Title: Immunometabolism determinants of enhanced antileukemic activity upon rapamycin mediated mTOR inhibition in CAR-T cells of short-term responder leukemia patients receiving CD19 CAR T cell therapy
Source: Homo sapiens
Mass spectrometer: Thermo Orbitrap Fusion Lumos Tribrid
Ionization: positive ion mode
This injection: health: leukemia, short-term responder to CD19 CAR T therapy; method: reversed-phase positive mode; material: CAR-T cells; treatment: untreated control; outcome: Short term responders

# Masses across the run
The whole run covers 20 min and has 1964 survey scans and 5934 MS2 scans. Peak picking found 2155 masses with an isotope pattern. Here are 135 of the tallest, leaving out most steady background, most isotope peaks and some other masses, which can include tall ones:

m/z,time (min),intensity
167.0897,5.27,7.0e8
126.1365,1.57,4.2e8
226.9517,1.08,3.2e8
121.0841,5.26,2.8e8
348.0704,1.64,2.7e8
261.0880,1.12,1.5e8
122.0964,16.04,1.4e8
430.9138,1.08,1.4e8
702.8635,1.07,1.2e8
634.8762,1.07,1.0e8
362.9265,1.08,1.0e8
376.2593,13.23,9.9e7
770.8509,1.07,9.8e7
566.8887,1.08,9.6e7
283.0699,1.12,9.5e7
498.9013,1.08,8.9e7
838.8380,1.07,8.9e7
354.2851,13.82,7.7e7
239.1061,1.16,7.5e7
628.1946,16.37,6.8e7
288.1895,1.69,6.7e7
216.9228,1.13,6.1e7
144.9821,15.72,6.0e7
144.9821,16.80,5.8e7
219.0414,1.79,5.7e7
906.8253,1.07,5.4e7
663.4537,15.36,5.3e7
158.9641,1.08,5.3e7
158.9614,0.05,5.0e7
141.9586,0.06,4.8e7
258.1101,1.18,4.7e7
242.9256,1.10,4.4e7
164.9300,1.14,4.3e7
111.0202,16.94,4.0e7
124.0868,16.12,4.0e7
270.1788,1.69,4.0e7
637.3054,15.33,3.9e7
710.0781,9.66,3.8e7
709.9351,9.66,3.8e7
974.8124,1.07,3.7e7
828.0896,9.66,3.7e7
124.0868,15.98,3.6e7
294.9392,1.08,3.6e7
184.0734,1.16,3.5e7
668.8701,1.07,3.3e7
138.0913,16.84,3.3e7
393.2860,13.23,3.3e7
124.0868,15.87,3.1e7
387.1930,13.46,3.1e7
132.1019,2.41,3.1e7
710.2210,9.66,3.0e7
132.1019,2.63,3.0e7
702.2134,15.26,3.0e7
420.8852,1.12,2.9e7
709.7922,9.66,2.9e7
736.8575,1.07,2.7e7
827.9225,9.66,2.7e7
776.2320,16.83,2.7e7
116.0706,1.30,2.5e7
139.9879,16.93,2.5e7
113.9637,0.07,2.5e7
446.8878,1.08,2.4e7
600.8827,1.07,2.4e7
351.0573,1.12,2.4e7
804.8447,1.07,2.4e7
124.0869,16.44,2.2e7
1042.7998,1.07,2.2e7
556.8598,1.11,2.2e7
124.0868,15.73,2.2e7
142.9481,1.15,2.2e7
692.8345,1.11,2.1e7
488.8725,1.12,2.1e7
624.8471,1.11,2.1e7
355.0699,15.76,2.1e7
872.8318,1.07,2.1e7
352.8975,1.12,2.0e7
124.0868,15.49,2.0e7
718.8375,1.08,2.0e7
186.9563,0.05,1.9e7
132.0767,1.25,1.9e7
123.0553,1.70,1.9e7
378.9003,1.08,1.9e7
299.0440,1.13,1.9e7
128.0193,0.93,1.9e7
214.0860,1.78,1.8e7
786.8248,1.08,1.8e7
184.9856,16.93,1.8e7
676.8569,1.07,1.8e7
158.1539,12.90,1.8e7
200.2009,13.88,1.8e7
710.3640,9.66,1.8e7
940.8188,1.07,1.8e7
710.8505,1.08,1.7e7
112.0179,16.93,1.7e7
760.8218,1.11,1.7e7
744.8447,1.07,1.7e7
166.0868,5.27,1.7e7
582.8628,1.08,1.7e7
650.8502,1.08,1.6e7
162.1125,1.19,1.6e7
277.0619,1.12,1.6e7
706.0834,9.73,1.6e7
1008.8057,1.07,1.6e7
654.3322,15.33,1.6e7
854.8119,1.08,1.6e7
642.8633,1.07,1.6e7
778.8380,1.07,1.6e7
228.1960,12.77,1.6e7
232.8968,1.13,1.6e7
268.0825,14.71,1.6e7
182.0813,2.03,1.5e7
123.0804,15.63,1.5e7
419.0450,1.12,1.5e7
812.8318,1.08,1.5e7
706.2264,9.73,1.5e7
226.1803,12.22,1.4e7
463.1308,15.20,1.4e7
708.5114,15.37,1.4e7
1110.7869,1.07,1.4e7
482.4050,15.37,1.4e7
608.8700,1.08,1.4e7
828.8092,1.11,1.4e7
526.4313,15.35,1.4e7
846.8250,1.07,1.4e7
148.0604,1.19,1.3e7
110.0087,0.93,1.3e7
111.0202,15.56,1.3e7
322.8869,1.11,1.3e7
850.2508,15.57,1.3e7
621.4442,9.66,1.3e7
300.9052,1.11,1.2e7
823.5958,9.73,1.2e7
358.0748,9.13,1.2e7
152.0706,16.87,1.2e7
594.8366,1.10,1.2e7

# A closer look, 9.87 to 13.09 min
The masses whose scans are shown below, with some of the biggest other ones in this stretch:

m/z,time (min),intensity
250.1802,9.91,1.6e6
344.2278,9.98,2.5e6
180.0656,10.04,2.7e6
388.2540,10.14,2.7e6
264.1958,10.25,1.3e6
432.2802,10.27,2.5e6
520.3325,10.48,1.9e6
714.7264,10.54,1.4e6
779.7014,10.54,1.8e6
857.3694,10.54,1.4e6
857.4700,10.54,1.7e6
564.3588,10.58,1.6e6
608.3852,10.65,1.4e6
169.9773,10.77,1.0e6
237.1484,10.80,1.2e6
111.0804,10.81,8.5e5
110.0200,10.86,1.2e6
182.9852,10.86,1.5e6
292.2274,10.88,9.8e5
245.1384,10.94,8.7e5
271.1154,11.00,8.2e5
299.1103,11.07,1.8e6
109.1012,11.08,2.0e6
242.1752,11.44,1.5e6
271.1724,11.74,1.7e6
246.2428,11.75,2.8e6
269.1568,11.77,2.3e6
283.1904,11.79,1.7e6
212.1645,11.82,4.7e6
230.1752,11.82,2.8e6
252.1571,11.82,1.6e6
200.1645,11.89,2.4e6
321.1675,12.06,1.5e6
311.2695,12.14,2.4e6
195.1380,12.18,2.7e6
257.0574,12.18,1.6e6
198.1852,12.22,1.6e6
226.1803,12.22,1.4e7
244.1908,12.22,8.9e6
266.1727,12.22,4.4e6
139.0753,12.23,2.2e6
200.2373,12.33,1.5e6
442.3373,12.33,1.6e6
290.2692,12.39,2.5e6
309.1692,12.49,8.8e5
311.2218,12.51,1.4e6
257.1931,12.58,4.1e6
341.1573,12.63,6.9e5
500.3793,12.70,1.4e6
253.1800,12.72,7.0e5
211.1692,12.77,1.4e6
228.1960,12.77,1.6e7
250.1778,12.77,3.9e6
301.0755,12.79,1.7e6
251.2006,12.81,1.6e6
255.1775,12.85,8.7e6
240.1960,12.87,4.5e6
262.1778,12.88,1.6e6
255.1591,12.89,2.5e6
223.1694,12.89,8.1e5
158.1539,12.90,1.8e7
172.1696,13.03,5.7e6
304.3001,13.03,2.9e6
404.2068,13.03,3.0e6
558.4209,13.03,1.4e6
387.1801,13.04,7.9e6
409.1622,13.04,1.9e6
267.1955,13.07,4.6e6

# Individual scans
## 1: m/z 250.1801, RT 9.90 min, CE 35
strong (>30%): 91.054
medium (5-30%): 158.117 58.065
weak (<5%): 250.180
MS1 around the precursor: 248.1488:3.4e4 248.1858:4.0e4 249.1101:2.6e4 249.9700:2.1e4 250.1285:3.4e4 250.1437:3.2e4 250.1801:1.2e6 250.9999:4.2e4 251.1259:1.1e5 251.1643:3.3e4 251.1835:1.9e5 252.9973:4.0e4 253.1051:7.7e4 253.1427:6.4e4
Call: Ion C15H24NO2+, likely [M]+ of C15H24NO2; structure open. Class: Benzene and substituted derivatives.
Peak assignments: 250.180 = C15H24NO2+ (precursor); 158.117 = C8H16NO2+; 91.054 = C7H7+; 58.065 = C3H8N+
Structure candidates for C15H24NO2 [M]+, most likely first: C[N+](C)(CCCCCC(=O)O)Cc1ccccc1 (in silico) (0.23); something else (0.77)

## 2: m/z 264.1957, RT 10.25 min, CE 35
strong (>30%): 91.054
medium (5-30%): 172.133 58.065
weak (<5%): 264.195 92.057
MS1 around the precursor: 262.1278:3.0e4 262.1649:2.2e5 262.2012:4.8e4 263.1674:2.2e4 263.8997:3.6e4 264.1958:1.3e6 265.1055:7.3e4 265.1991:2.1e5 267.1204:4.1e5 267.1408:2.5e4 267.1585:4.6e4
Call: Ion C16H26NO2+, likely [M]+ of C16H26NO2; structure open. Class: Benzene and substituted derivatives.
Peak assignments: 264.195 = C16H26NO2+ (precursor); 172.133 = C9H18NO2+; 91.054 = C7H7+; 58.065 = C3H8N+
Structure candidates for C16H26NO2 [M]+, most likely first: C[N+](C)(CCCCCCC(=O)O)Cc1ccccc1 (in silico) (0.18); something else (0.82)

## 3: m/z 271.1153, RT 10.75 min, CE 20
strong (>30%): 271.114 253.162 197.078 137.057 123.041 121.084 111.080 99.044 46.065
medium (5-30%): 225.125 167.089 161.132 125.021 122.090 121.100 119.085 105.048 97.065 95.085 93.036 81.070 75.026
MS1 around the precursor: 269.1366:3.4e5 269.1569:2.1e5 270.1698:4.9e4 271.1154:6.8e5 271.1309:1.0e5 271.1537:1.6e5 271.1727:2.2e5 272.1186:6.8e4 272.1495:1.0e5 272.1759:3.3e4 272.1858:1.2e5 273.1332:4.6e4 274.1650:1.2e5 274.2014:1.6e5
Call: Ion formula probably C11H20NaO6+. The call may need more than this one scan.

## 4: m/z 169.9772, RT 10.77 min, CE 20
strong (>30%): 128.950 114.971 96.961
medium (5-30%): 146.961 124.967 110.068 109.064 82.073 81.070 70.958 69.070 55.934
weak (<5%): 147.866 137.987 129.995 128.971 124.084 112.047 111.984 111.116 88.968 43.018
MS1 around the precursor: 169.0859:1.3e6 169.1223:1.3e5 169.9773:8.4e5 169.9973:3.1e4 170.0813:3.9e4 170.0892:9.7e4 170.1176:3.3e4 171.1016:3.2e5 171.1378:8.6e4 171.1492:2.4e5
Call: Reads as inorganic or metal-containing ion.

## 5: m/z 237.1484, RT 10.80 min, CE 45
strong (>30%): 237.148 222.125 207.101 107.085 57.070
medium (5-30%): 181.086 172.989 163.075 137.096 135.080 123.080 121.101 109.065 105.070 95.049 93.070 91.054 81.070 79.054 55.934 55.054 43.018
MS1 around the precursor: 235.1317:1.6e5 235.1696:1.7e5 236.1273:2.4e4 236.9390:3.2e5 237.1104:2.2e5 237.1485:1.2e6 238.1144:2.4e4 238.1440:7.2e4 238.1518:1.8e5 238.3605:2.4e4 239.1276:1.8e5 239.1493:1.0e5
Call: Composition C14H21O3+; not identified further.
Peak assignments: 237.148 = C14H21O3+ (precursor); 222.125 = C13H18O3+•; 207.101 = C12H15O3+; 181.086 = C10H13O3+; 163.075 = C10H11O2+; 137.096 = C9H13O+; 135.080 = C9H11O+; 123.080 = C8H11O+; 121.101 = C9H13+; 109.065 = C7H9O+; 107.085 = C8H11+; 105.070 = C8H9+; 95.049 = C6H7O+; 93.070 = C7H9+; 91.054 = C7H7+; 81.070 = C6H9+; 79.054 = C6H7+; 57.070 = C4H9+; 55.054 = C4H7+; 43.018 = C2H3O+

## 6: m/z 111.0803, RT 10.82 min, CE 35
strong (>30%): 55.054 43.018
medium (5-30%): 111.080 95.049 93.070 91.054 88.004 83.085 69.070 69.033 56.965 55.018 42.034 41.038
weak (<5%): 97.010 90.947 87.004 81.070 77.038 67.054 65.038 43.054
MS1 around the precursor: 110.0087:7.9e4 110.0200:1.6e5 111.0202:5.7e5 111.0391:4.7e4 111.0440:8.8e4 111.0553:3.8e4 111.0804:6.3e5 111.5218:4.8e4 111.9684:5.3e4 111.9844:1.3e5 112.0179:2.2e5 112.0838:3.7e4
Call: Ion C7H11O+, likely [M+H]+ of C7H10O; structure open.
Peak assignments: 111.080 = C7H11O+ (precursor); 95.049 = C6H7O+; 93.070 = C7H9+; 83.085 = C6H11+; 77.038 = C6H5+; 69.070 = C5H9+; 69.033 = C4H5O+; 67.054 = C5H7+; 55.054 = C4H7+; 55.018 = C3H3O+; 43.018 = C2H3O+; 41.038 = C3H5+

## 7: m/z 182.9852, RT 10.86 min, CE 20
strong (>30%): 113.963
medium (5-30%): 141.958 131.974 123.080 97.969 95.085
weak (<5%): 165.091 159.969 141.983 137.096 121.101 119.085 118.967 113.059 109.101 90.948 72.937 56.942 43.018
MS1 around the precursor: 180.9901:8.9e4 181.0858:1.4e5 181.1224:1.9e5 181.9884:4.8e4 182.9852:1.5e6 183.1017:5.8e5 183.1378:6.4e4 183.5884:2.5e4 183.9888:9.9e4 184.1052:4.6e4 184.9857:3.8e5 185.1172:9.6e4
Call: Reads as inorganic or metal-containing ion.

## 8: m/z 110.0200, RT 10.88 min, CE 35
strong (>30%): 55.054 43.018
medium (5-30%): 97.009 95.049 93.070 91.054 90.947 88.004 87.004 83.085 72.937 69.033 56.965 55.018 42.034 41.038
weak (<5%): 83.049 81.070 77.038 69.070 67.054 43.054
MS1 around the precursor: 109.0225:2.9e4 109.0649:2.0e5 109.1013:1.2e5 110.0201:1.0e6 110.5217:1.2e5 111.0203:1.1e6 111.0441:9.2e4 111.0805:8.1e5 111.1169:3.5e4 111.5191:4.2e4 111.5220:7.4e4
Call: Fragments with one fitting formula: 55.018 C3H3O+, 43.018 C2H3O+, 42.034 C2H4N+, 41.038 C3H5+. No formula scored well. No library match.

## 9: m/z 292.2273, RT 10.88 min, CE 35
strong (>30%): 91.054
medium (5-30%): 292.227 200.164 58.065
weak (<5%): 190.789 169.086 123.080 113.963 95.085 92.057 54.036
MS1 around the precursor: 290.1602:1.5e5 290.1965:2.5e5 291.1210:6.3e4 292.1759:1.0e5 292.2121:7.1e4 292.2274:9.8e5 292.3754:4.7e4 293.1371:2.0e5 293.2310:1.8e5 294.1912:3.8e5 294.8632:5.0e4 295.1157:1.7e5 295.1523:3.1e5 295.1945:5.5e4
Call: Ion C18H30NO2+, likely [M]+ of C18H30NO2; structure open. Class: Benzene and substituted derivatives.
Peak assignments: 292.227 = C18H30NO2+ (precursor); 200.164 = C11H22NO2+; 91.054 = C7H7+; 58.065 = C3H8N+
Structure candidates for C18H30NO2 [M]+, most likely first: C[N+](C)(CCCCCCCCC(=O)O)Cc1ccccc1 (in silico) (0.13); something else (0.87)

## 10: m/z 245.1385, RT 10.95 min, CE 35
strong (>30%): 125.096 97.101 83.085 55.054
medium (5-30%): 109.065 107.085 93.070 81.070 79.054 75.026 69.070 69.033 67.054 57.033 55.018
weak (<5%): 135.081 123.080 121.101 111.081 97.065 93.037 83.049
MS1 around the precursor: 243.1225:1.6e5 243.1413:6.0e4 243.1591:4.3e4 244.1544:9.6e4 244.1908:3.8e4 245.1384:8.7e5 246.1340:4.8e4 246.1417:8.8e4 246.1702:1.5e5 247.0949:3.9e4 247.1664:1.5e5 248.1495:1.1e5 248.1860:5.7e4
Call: Ion C12H21O5+, likely [M+H]+ of C12H20O5; structure open.
Peak assignments: 135.081 = C9H11O+; 125.096 = C8H13O+; 123.080 = C8H11O+; 109.065 = C7H9O+; 107.085 = C8H11+; 97.101 = C7H13+; 93.070 = C7H9+; 83.085 = C6H11+; 81.070 = C6H9+; 79.054 = C6H7+; 69.070 = C5H9+; 69.033 = C4H5O+; 67.054 = C5H7+; 57.033 = C3H5O+; 55.054 = C4H7+; 55.018 = C3H3O+

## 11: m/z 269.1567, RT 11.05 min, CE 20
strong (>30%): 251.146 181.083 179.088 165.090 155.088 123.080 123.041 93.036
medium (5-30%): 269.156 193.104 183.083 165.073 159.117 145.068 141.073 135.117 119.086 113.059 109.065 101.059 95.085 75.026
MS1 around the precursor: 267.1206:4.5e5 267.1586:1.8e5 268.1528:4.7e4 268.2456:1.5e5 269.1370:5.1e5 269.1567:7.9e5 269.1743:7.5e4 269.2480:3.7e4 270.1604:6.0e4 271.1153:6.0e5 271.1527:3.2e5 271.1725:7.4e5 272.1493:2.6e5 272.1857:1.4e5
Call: Formula only (level 4): ion C15H25O2S+; adduct uncertain.
Peak assignments: 269.156 = C15H25O2S+ (precursor); 251.146 = C15H23OS+; 193.104 = C12H17S+; 183.083 = C10H15OS+; 179.088 = C11H15S+; 165.090 = C10H13O2+; 165.073 = C10H13S+; 159.117 = C12H15+; 155.088 = C9H15S+; 145.068 = C7H13OS+; 141.073 = C8H13S+; 135.117 = C10H15+; 123.080 = C8H11O+; 119.086 = C9H11+; 113.059 = C6H9O2+; 109.065 = C7H9O+; 101.059 = C5H9O2+; 95.085 = C7H11+; 93.036 = C3H9OS+; 75.026 = C3H7S+

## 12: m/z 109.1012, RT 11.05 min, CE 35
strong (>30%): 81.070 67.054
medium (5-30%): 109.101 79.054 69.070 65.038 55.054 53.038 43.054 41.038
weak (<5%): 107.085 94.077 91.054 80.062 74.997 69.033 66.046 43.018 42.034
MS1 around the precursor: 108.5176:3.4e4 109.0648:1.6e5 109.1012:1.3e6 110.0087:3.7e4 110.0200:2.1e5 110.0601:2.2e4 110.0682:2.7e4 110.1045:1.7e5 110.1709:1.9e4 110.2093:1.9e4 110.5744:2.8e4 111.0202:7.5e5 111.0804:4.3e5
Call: Composition C8H13+; not identified further.
Peak assignments: 109.101 = C8H13+ (precursor); 81.070 = C6H9+; 79.054 = C6H7+; 69.070 = C5H9+; 67.054 = C5H7+; 65.038 = C5H5+; 55.054 = C4H7+; 53.038 = C4H5+; 43.054 = C3H7+; 41.038 = C3H5+

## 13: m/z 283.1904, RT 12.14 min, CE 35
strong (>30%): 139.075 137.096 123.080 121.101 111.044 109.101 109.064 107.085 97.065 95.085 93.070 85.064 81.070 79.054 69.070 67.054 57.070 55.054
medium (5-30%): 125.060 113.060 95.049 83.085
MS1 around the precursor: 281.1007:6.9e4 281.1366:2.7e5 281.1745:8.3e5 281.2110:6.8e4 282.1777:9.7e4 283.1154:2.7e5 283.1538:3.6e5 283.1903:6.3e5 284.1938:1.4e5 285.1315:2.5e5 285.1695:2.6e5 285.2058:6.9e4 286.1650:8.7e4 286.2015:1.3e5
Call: Ion C16H27O4+, likely [M+H]+ of C16H26O4; structure open. The spectrum may be mixed.
Peak assignments: 139.075 = C8H11O2+; 137.096 = C9H13O+; 125.060 = C7H9O2+; 123.080 = C8H11O+; 121.101 = C9H13+; 113.060 = C6H9O2+; 111.044 = C6H7O2+; 109.101 = C8H13+; 109.064 = C7H9O+; 107.085 = C8H11+; 97.065 = C6H9O+; 95.085 = C7H11+; 95.049 = C6H7O+; 93.070 = C7H9+; 85.064 = C5H9O+; 83.085 = C6H11+; 81.070 = C6H9+; 79.054 = C6H7+; 69.070 = C5H9+; 67.054 = C5H7+; 57.070 = C4H9+; 55.054 = C4H7+

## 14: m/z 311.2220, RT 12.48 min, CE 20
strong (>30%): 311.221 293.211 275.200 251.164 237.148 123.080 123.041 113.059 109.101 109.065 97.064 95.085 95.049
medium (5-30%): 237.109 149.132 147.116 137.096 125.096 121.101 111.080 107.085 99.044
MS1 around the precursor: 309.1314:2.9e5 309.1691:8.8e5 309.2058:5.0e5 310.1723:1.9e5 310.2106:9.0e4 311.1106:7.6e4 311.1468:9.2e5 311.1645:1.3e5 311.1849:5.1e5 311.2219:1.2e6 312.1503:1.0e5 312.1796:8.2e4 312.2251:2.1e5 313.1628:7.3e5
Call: Ion formula probably C18H31O4+. The spectrum may be mixed.
Peak assignments: 311.221 = C18H31O4+ (precursor); 293.211 = C18H29O3+; 275.200 = C18H27O2+; 251.164 = C15H23O3+; 237.148 = C14H21O3+; 149.132 = C11H17+; 147.116 = C11H15+; 137.096 = C9H13O+; 125.096 = C8H13O+; 123.080 = C8H11O+; 121.101 = C9H13+; 113.059 = C6H9O2+; 111.080 = C7H11O+; 109.101 = C8H13+; 109.065 = C7H9O+; 107.085 = C8H11+; 99.044 = C5H7O2+; 97.064 = C6H9O+; 95.085 = C7H11+; 95.049 = C6H7O+

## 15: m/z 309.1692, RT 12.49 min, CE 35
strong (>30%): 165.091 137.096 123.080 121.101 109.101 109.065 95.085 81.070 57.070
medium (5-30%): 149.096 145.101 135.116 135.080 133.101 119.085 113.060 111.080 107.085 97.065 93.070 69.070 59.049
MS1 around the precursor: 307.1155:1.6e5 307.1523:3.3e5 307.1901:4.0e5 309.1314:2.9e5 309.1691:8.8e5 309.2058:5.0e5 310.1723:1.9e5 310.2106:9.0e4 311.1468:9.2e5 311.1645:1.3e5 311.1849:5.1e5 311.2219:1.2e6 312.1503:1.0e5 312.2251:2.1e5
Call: Precursor ion composition C17H25O5+; no structure assigned.
Peak assignments: 165.091 = C10H13O2+; 149.096 = C10H13O+; 145.101 = C11H13+; 137.096 = C9H13O+; 135.116 = C10H15+; 135.080 = C9H11O+; 133.101 = C10H13+; 123.080 = C8H11O+; 121.101 = C9H13+; 119.085 = C9H11+; 113.060 = C6H9O2+; 111.080 = C7H11O+; 109.101 = C8H13+; 109.065 = C7H9O+; 107.085 = C8H11+; 97.065 = C6H9O+; 95.085 = C7H11+; 93.070 = C7H9+; 81.070 = C6H9+; 69.070 = C5H9+; 59.049 = C3H7O+; 57.070 = C4H9+

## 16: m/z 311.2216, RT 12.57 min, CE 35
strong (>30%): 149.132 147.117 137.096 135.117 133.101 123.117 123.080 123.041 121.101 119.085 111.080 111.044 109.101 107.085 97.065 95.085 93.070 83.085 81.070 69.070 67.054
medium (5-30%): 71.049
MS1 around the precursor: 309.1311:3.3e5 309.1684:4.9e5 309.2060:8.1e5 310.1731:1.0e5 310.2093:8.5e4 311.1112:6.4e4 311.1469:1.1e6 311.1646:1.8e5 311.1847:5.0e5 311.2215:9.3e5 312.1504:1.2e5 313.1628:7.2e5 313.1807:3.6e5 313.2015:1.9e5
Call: Composition C18H31O4+; not identified further.
Peak assignments: 149.132 = C11H17+; 147.117 = C11H15+; 137.096 = C9H13O+; 135.117 = C10H15+; 133.101 = C10H13+; 123.117 = C9H15+; 123.080 = C8H11O+; 121.101 = C9H13+; 119.085 = C9H11+; 111.080 = C7H11O+; 111.044 = C6H7O2+; 109.101 = C8H13+; 107.085 = C8H11+; 97.065 = C6H9O+; 95.085 = C7H11+; 93.070 = C7H9+; 83.085 = C6H11+; 81.070 = C6H9+; 71.049 = C4H7O+; 69.070 = C5H9+; 67.054 = C5H7+

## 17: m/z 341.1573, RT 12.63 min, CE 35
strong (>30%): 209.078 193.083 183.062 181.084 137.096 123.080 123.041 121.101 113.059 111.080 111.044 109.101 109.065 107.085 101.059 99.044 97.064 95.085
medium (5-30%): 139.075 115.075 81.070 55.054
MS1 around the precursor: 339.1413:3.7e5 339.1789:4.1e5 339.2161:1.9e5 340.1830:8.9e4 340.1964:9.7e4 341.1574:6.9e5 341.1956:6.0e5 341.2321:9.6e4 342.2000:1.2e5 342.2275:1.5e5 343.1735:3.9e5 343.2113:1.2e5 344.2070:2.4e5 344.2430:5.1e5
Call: Ion C15H26NaO7+, likely [M+Na]+ of C15H26O7; structure open. The spectrum may be mixed.
Peak assignments: 209.078 = C9H14NaO4+; 193.083 = C9H14NaO3+; 183.062 = C7H12NaO4+; 181.084 = C8H14NaO3+; 139.075 = C8H11O2+; 137.096 = C9H13O+; 123.080 = C8H11O+; 123.041 = C5H8NaO2+; 121.101 = C9H13+; 115.075 = C6H11O2+; 113.059 = C6H9O2+; 111.080 = C7H11O+; 111.044 = C6H7O2+; 109.101 = C8H13+; 109.065 = C7H9O+; 107.085 = C8H11+; 101.059 = C5H9O2+; 99.044 = C5H7O2+; 97.064 = C6H9O+; 95.085 = C7H11+; 81.070 = C6H9+; 55.054 = C4H7+

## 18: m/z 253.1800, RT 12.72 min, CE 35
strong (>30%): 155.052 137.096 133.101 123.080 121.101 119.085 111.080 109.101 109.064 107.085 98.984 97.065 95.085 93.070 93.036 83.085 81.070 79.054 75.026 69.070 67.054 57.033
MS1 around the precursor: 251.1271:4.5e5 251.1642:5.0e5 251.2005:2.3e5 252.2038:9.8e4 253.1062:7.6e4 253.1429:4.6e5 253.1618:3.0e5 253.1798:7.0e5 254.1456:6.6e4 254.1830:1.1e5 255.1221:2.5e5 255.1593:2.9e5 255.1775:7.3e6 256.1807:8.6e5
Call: Ion C15H25O3+, likely [M+H]+ of C15H24O3; structure open.
Peak assignments: 137.096 = C9H13O+; 133.101 = C10H13+; 123.080 = C8H11O+; 121.101 = C9H13+; 119.085 = C9H11+; 111.080 = C7H11O+; 109.101 = C8H13+; 109.064 = C7H9O+; 107.085 = C8H11+; 97.065 = C6H9O+; 95.085 = C7H11+; 93.070 = C7H9+; 83.085 = C6H11+; 81.070 = C6H9+; 79.054 = C6H7+; 69.070 = C5H9+; 67.054 = C5H7+; 57.033 = C3H5O+
Structure candidates for C15H24O3 [M+H]+, most likely first: CC(C=CC1(O)C(C)CC(=O)CC1(C)C)=CCO (0.06); C=CC(C)=CC=CC1(C)CCC(C(C)(C)O)OO1 (0.04); something else (0.90)

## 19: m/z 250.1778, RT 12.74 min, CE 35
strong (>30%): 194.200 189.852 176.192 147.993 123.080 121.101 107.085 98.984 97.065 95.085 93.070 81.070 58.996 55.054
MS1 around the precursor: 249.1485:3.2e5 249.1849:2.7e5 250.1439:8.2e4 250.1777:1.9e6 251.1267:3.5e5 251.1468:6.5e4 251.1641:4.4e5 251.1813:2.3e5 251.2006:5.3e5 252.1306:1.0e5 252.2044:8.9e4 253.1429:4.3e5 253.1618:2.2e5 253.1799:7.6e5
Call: [M+Na]+ of C13H25NO2; a weak lead is 13-aminotridec-8-enoic acid, NCCCCC=CCCCCCCC(=O)O or something close to it. Class: Fatty Acyls. Another ion of the same compound would help confirm this.
Peak assignments: 123.080 = C8H11O+; 121.101 = C9H13+; 107.085 = C8H11+; 97.065 = C6H9O+; 95.085 = C7H11+; 93.070 = C7H9+; 81.070 = C6H9+; 55.054 = C4H7+

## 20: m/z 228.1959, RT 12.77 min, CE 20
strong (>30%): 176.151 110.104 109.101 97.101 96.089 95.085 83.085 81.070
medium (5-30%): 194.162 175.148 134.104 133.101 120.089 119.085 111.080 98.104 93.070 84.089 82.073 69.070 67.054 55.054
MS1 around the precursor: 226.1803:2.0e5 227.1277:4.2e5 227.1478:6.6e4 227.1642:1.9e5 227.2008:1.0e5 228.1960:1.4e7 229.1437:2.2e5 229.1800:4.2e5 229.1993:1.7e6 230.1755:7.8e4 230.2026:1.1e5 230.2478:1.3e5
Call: Elutes with scan 19, and the two masses fit one molecule, C13H25NO2, as [M+Na]+ there and [M+H]+ here. The ion is then C13H26NO2+.
Peak assignments: 175.148 = C13H19+; 133.101 = C10H13+; 119.085 = C9H11+; 111.080 = C7H11O+; 109.101 = C8H13+; 97.101 = C7H13+; 95.085 = C7H11+; 93.070 = C7H9+; 83.085 = C6H11+; 81.070 = C6H9+; 69.070 = C5H9+; 67.054 = C5H7+; 55.054 = C4H7+

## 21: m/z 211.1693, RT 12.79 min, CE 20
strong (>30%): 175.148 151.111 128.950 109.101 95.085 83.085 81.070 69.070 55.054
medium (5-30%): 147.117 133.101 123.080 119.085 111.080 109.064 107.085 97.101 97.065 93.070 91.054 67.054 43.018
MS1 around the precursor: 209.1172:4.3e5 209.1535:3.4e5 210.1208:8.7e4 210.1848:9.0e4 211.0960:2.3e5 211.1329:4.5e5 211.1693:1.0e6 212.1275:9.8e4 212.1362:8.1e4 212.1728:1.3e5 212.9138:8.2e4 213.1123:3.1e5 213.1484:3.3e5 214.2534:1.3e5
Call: Composition C13H23O2+; not identified further.
Peak assignments: 175.148 = C13H19+; 151.111 = C10H15O+; 147.117 = C11H15+; 133.101 = C10H13+; 123.080 = C8H11O+; 111.080 = C7H11O+; 109.101 = C8H13+; 109.064 = C7H9O+; 107.085 = C8H11+; 97.101 = C7H13+; 97.065 = C6H9O+; 95.085 = C7H11+; 93.070 = C7H9+; 91.054 = C7H7+; 83.085 = C6H11+; 81.070 = C6H9+; 69.070 = C5H9+; 67.054 = C5H7+; 55.054 = C4H7+; 43.018 = C2H3O+

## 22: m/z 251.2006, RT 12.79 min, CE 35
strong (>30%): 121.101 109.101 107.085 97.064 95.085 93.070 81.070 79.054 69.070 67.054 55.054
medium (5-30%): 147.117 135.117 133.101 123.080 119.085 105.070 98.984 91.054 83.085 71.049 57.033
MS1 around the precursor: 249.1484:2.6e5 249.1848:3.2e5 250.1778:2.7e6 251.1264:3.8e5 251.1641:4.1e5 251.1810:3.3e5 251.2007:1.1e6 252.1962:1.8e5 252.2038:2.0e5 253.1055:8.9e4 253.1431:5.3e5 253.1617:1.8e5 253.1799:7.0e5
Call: Composition C16H27O2+; not identified further. Class: Fatty Acyls.
Peak assignments: 147.117 = C11H15+; 135.117 = C10H15+; 133.101 = C10H13+; 123.080 = C8H11O+; 121.101 = C9H13+; 119.085 = C9H11+; 109.101 = C8H13+; 107.085 = C8H11+; 105.070 = C8H9+; 97.064 = C6H9O+; 95.085 = C7H11+; 93.070 = C7H9+; 91.054 = C7H7+; 83.085 = C6H11+; 81.070 = C6H9+; 79.054 = C6H7+; 71.049 = C4H7O+; 69.070 = C5H9+; 67.054 = C5H7+; 57.033 = C3H5O+; 55.054 = C4H7+

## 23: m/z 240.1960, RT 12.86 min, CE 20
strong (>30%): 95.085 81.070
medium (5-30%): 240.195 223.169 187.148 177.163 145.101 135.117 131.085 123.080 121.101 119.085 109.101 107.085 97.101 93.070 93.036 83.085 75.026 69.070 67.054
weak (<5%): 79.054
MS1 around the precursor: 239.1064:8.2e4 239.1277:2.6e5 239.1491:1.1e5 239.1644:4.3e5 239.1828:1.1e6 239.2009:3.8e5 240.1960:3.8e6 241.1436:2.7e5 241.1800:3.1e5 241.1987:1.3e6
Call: Composition C14H26NO2+; not identified further.
Peak assignments: 240.195 = C14H26NO2+ (precursor); 223.169 = C14H23O2+; 187.148 = C14H19+; 177.163 = C13H21+; 145.101 = C11H13+; 135.117 = C10H15+; 131.085 = C10H11+; 123.080 = C8H11O+; 121.101 = C9H13+; 119.085 = C9H11+; 109.101 = C8H13+; 107.085 = C8H11+; 97.101 = C7H13+; 95.085 = C7H11+; 93.070 = C7H9+; 83.085 = C6H11+; 81.070 = C6H9+; 79.054 = C6H7+; 69.070 = C5H9+; 67.054 = C5H7+

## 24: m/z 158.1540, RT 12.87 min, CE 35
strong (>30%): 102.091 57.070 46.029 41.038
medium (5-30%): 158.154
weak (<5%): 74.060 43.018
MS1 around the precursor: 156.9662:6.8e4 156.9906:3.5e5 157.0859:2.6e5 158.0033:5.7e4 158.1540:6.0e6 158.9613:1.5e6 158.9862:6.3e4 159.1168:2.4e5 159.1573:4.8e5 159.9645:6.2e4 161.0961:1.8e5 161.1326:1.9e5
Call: Ion C9H20NO+, likely [M+H]+ of C9H19NO; structure open. Class: Carboxylic acids and derivatives.
Peak assignments: 158.154 = C9H20NO+ (precursor); 102.091 = C5H12NO+; 57.070 = C4H9+; 46.029 = CH4NO+; 41.038 = C3H5+

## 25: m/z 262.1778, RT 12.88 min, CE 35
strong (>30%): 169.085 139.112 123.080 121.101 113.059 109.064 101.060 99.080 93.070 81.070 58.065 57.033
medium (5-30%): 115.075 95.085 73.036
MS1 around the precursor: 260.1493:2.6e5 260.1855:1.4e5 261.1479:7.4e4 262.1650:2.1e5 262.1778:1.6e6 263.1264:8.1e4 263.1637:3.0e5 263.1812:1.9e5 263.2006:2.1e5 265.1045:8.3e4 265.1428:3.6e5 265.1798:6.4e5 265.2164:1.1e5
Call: Composition C14H25NNaO2+; not identified further. Another ion of the same compound would help confirm this.
Peak assignments: 139.112 = C9H15O+; 123.080 = C8H11O+; 121.101 = C9H13+; 115.075 = C6H11O2+; 113.059 = C6H9O2+; 109.064 = C7H9O+; 101.060 = C5H9O2+; 99.080 = C6H11O+; 95.085 = C7H11+; 93.070 = C7H9+; 81.070 = C6H9+; 58.065 = C3H8N+; 57.033 = C3H5O+

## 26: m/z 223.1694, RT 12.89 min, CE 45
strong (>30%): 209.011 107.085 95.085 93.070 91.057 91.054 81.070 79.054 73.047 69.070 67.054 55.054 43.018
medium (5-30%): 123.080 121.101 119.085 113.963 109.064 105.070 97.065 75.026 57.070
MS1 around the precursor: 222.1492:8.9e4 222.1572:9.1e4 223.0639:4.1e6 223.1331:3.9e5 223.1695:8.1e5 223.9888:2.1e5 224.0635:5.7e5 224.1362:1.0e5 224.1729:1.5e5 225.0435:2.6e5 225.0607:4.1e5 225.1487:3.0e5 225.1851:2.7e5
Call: Ion formula probably C14H23O2+. The spectrum may be mixed.
Peak assignments: 123.080 = C8H11O+; 121.101 = C9H13+; 119.085 = C9H11+; 109.064 = C7H9O+; 107.085 = C8H11+; 105.070 = C8H9+; 97.065 = C6H9O+; 95.085 = C7H11+; 93.070 = C7H9+; 91.054 = C7H7+; 81.070 = C6H9+; 79.054 = C6H7+; 69.070 = C5H9+; 67.054 = C5H7+; 57.070 = C4H9+; 55.054 = C4H7+; 43.018 = C2H3O+
Structure candidates for C14H22O2 [M+H]+, most likely first: Rishitin, C=C(C)C1CCC2=C(C1)C(C)C(O)C(O)C2 (0.25); C=C(C)C(=O)OC1CC2CCC1(C)C2(C)C (0.09); CC1(C)CC2C(=O)C3CC3C(C)(O)CCC21 (0.05); something else (0.61)

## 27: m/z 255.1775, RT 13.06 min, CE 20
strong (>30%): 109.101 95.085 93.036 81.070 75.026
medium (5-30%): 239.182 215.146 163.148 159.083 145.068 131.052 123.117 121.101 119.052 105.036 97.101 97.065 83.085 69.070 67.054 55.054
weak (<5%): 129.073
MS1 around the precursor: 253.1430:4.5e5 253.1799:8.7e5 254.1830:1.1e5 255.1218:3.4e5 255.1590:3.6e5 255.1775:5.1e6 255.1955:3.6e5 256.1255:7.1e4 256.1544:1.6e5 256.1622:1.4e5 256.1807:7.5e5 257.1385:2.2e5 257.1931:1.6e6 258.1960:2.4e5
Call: Formula candidates: C15H27OS+, score 0.89. Under C15H27OS+: assigned product ions: 215.146 C12H23OS+, 163.148 C12H19+, 159.083 C8H15OS+, 145.068 C7H13OS+, 131.052 C6H11OS+, 129.073 C7H13S+, 123.117 C9H15+, 121.101 C9H13+, 119.052 C5H11OS+, 109.101 C8H13+, 105.036 C4H9OS+, 97.101 C7H13+, 97.065 C6H9O+, 95.085 C7H11+, 93.036 C3H9OS+, 83.085 C6H11+, 81.070 C6H9+, 75.026 C3H7S+, 69.070 C5H9+, 67.054 C5H7+, 55.054 C4H7+. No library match.

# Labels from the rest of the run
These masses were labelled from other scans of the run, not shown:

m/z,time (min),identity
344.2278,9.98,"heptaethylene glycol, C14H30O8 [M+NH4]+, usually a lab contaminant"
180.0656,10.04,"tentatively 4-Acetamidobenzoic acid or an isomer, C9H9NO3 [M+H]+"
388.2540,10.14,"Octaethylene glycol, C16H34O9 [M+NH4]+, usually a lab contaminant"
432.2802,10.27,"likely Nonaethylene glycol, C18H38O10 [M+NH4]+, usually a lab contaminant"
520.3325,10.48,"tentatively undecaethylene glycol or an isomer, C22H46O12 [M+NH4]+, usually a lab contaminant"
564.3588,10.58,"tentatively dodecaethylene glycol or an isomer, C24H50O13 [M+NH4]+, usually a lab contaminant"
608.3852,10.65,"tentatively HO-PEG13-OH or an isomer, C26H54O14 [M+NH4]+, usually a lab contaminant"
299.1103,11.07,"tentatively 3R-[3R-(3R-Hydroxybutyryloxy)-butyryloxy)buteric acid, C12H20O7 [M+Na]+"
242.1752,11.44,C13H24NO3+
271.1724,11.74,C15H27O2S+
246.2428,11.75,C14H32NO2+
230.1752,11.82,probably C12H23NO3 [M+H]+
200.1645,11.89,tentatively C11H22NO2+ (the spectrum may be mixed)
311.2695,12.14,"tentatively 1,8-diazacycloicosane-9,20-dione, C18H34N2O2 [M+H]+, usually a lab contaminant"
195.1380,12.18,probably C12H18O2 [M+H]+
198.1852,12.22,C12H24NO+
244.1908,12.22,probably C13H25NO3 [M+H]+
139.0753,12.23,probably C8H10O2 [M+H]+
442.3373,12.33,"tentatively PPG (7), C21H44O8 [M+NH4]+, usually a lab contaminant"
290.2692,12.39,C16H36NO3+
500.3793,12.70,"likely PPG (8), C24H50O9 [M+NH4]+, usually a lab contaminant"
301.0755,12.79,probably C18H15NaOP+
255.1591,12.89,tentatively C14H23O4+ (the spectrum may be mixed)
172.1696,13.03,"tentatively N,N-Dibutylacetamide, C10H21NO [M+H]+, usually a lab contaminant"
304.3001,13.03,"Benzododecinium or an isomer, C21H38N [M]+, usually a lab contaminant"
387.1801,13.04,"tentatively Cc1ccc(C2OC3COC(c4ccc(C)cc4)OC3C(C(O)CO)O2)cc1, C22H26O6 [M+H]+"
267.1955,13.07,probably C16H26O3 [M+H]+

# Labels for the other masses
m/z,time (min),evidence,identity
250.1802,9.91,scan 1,probably C15H24NO2 [M]+
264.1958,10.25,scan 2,probably C16H26NO2 [M]+
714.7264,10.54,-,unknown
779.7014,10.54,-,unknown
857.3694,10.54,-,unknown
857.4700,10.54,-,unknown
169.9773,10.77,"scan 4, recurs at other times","probably an inorganic or metal-containing ion (perhaps background, or a peak's tail)"
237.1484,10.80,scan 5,C14H21O3+
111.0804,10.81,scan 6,probably C7H10O [M+H]+
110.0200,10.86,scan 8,unknown
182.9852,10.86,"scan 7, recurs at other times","probably an inorganic or metal-containing ion (perhaps background, or a peak's tail)"
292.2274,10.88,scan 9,probably C18H30NO2 [M]+
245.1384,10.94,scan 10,probably C12H20O5 [M+H]+
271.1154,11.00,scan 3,tentatively C11H20NaO6+
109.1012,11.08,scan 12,C8H13+
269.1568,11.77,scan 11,C15H25O2S+
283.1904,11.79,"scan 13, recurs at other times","probably C16H26O4 [M+H]+ (the spectrum may be mixed) (perhaps background, or a peak's tail)"
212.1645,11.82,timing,probably [M+H-H2O]+ of the molecule that gives 230.1752 (C12H23NO3)
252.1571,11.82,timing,probably [M+Na]+ of the molecule that gives 230.1752 (C12H23NO3)
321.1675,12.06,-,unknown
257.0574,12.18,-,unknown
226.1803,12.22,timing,probably [M+H-H2O]+ of the molecule that gives 244.1908 (C13H25NO3)
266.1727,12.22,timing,probably [M+Na]+ of the molecule that gives 244.1908 (C13H25NO3)
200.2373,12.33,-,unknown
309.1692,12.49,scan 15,C17H25O5+
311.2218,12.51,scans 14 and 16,tentatively C18H31O4+ (the spectrum may be mixed)
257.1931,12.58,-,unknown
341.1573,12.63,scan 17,probably C15H26O7 [M+Na]+ (the spectrum may be mixed)
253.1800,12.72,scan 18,probably C15H24O3 [M+H]+
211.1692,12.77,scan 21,C13H23O2+
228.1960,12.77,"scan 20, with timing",probably [M+H]+ of the molecule that gives 250.1778 (tentatively 13-aminotridec-8-enoic acid or an isomer)
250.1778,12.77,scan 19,"tentatively 13-aminotridec-8-enoic acid or an isomer, C13H25NO2 [M+Na]+"
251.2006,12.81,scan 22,C16H27O2+
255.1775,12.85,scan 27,unknown
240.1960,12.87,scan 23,C14H26NO2+
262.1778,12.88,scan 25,probably C14H25NNaO2+
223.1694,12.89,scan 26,tentatively C14H23O2+ (the spectrum may be mixed)
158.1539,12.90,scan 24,probably C9H19NO [M+H]+
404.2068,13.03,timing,probably [M+NH4]+ of the molecule that gives 387.1801 (C22H26O6)
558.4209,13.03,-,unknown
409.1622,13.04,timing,probably [M+Na]+ of the molecule that gives 387.1801 (C22H26O6)

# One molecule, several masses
- At 11.82 min, 3 masses probably come from one molecule, C12H23NO3: 230.1752 [M+H]+, 252.1571 [M+Na]+ and 212.1645 [M+H-H2O]+.
- At 12.22 min, 3 masses probably come from one molecule, C13H25NO3: 244.1908 [M+H]+, 266.1727 [M+Na]+ and 226.1803 [M+H-H2O]+.
- At 12.77 min, 2 masses probably come from one molecule, tentatively 13-aminotridec-8-enoic acid or an isomer (C13H25NO2): 250.1778 [M+Na]+ and 228.1960 [M+H]+.
- At 13.04 min, 3 masses probably come from one molecule, tentatively Cc1ccc(C2OC3COC(c4ccc(C)cc4)OC3C(C(O)CO)O2)cc1 (C22H26O6): 387.1801 [M+H]+, 409.1622 [M+Na]+ and 404.2068 [M+NH4]+.